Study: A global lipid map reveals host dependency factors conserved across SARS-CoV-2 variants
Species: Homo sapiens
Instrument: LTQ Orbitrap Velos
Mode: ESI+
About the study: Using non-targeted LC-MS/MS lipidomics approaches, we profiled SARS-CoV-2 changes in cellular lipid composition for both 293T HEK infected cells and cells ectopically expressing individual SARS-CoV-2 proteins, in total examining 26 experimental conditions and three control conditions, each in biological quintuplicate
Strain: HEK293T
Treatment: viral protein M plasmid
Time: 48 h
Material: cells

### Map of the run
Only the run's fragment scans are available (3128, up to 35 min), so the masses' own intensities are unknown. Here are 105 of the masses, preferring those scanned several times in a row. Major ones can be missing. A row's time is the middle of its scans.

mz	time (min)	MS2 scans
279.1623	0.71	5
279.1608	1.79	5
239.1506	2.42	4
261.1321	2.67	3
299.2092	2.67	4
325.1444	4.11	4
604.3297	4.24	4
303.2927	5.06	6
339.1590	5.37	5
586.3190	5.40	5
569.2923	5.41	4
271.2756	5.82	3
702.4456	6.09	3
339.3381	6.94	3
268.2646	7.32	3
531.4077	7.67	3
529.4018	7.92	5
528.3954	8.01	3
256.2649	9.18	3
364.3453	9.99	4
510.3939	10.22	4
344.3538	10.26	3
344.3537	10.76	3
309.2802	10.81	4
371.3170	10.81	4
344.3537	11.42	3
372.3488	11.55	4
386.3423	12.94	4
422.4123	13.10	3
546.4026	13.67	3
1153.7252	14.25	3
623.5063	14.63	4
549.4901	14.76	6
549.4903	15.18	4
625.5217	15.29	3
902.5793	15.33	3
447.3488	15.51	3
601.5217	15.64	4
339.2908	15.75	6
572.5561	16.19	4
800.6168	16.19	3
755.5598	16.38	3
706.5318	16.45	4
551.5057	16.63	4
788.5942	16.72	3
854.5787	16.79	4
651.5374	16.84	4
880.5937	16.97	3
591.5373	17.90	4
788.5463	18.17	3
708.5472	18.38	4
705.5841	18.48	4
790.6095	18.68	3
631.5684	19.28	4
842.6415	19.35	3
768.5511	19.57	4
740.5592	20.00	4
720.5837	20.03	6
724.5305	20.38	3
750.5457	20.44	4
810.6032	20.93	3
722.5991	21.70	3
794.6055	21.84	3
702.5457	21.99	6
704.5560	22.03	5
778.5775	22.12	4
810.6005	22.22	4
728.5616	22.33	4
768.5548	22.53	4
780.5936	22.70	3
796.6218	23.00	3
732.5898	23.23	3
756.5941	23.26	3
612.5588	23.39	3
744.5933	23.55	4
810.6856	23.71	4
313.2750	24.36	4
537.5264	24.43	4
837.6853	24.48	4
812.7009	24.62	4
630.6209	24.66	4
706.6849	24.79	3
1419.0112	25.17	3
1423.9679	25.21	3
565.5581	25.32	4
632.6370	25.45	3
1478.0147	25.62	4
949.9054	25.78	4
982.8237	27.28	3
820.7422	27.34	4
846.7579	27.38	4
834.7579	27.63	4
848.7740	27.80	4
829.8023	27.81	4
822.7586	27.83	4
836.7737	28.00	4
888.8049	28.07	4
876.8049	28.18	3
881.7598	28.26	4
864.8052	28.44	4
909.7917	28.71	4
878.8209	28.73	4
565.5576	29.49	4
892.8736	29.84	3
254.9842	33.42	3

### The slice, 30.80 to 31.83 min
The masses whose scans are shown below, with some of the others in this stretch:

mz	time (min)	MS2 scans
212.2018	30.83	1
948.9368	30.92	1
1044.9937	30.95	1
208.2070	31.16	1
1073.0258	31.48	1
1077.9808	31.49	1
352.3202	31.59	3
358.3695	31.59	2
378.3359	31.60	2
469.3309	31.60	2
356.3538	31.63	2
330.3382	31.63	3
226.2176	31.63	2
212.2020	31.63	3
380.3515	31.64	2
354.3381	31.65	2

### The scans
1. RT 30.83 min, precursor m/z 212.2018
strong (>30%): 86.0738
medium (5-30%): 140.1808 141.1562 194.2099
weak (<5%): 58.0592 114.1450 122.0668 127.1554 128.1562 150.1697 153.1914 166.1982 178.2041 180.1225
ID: Composition C13H26NO+; not identified further. Confidence 0.94.

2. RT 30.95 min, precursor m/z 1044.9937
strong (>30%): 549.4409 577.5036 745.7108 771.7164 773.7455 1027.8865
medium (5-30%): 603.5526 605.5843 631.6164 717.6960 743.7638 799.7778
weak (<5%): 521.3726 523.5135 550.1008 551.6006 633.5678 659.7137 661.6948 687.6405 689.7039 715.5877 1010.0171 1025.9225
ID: Composition C67H130NO6+; not identified further. Confidence 0.96. Class: Glycerolipids.
Assigned peaks:
745.7108: C49H93O4+
771.7164: C50H93NO4+•
799.7778: C50H103O6+

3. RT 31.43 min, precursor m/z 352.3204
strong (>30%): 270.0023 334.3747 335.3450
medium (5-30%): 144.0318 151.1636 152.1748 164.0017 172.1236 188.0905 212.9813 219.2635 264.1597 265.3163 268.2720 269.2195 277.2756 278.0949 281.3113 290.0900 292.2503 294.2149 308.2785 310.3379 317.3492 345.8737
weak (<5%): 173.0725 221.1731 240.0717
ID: Composition C20H43NNaO2+; not identified further. This ion alone may not settle the call. Much of the strong signal is not assigned to this ion.

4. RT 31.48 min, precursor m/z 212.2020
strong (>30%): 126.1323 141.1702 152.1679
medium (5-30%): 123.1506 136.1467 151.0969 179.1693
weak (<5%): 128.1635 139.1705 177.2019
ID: Ion formula probably C13H26NO+. Much of the strong signal is not assigned to this ion.

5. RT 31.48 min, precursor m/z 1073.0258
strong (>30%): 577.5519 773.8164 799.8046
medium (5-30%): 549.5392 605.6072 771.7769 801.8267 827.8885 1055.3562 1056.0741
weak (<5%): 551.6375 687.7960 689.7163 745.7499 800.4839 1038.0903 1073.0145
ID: Ion formula probably C69H134NO6+.

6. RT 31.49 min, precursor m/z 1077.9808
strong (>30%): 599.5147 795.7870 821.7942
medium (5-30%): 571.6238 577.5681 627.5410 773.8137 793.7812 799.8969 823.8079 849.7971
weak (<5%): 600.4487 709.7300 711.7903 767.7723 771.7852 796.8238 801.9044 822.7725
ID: Ion formula probably C69H130NaO6+. This ion alone may not settle the call.

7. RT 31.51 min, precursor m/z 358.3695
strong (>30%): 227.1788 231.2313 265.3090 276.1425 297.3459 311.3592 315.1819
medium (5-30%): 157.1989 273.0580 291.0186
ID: Ion formula probably C22H48NO2+.

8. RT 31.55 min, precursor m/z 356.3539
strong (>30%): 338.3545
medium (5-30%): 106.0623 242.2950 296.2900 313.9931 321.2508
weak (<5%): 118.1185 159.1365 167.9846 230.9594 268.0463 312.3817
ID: Composition C22H46NO2+; not identified further. Much of the strong signal is not assigned to this ion.

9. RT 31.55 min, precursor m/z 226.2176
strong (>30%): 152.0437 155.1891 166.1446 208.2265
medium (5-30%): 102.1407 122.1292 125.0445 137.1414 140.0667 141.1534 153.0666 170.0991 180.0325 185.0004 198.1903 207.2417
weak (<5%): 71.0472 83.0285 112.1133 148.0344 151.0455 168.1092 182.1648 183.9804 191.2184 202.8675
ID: Ion formula probably C14H28NO+. This scan alone may not settle the call. Much of the strong signal is not assigned to this ion.

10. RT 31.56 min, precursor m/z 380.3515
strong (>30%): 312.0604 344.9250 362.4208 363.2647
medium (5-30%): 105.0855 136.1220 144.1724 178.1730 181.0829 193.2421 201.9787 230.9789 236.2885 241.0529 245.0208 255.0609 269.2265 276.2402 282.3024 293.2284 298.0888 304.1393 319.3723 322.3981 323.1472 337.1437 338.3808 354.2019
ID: Ion formula probably C22H47NNaO2+. This ion alone may not settle the call. Much of the strong signal is not assigned to this ion.

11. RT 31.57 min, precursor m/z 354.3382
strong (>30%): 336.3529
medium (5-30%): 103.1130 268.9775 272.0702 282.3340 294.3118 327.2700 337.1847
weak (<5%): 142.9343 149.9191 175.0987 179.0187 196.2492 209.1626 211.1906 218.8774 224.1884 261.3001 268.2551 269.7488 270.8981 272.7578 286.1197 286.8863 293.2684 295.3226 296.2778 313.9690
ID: Ion formula probably C22H44NO2+. Much of the strong signal is not assigned to this ion.

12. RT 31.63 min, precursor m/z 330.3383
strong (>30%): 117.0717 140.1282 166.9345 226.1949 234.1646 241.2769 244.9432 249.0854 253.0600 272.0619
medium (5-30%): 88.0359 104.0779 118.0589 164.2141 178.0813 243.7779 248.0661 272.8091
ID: Ion formula probably C20H44NO2+. Much of the strong signal is not assigned to this ion.

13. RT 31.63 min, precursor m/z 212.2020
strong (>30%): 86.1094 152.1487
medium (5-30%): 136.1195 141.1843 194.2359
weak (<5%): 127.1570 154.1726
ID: Composition C13H26NO+; not identified further. Confidence 0.92.

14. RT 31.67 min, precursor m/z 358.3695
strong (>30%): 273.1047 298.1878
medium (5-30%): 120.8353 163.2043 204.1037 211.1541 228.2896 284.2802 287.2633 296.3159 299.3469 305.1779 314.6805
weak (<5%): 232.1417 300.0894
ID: Ion formula probably C22H48NO2+.

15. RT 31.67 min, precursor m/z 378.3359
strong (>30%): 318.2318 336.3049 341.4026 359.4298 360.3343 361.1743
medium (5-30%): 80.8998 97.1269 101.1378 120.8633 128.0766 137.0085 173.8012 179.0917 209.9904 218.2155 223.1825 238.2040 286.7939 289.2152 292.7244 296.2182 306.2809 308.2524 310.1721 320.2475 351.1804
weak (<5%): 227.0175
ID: Composition C22H45NNaO2+; not identified further. This ion alone may not settle the call. Much of the strong signal is not assigned to this ion.

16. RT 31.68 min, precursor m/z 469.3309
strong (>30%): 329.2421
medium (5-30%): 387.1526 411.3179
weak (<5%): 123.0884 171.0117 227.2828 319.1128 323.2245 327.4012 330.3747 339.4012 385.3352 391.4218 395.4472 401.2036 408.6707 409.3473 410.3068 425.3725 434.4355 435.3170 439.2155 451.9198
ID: Ion formula probably C28H46NaO4+. This scan alone may not settle the call.

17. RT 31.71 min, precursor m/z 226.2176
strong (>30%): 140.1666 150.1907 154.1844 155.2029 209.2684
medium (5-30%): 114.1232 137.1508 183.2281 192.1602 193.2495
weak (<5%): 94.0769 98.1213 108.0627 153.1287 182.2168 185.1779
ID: Ion formula probably C14H28NO+. This scan alone may not settle the call. Much of the strong signal is not assigned to this ion.

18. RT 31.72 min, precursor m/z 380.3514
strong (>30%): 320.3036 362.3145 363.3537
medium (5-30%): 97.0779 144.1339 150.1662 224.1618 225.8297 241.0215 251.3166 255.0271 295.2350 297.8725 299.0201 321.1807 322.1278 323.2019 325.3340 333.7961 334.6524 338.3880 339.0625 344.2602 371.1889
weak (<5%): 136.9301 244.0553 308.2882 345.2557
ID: Composition C22H47NNaO2+; not identified further. This ion alone may not settle the call.

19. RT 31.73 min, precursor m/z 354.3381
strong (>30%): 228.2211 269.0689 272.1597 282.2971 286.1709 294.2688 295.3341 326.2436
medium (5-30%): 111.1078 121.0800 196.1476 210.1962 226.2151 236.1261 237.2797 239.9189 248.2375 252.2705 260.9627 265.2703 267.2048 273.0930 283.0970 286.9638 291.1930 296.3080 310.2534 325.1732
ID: Ion formula probably C22H44NO2+. Much of the strong signal is not assigned to this ion.

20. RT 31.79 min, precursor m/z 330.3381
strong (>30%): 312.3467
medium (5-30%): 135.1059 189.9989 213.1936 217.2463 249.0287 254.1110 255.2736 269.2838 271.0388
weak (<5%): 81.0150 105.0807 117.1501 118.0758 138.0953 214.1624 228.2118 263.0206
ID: Composition C20H44NO2+; not identified further. Much of the strong signal is not assigned to this ion.

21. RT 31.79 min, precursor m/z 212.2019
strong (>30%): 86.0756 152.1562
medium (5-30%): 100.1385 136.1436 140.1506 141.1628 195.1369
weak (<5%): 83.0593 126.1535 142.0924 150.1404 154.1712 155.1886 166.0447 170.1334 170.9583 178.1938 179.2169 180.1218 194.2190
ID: Ion formula probably C13H26NO+. Much of the strong signal is not assigned to this ion.

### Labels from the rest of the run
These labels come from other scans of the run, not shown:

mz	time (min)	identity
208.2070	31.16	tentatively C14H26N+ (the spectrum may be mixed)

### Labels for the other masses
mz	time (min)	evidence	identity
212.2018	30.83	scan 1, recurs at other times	C13H26NO+ (perhaps background, or a peak's tail)
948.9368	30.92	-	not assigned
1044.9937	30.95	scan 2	C67H130NO6+
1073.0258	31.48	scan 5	tentatively C69H134NO6+
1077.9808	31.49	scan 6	tentatively C69H130NaO6+
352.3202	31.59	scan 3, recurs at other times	probably C20H43NNaO2+ (the spectrum may be mixed) (perhaps background, or a peak's tail)
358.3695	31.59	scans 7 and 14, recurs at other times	tentatively C22H48NO2+ (perhaps background, or a peak's tail)
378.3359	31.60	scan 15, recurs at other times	probably C22H45NNaO2+ (the spectrum may be mixed) (perhaps background, or a peak's tail)
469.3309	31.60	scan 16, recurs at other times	tentatively C28H46NaO4+ (perhaps background, or a peak's tail)
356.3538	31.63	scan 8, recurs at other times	probably C22H46NO2+ (the spectrum may be mixed) (perhaps background, or a peak's tail)
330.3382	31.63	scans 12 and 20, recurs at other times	tentatively C20H44NO2+ (the spectrum may be mixed) (perhaps background, or a peak's tail)
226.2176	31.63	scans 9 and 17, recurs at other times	tentatively C14H28NO+ (the spectrum may be mixed) (perhaps background, or a peak's tail)
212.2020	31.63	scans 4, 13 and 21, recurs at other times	tentatively C13H26NO+ (the spectrum may be mixed) (perhaps background, or a peak's tail)
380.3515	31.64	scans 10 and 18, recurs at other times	tentatively C22H47NNaO2+ (the spectrum may be mixed) (perhaps background, or a peak's tail)
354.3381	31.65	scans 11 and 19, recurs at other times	tentatively C22H44NO2+ (the spectrum may be mixed) (perhaps background, or a peak's tail)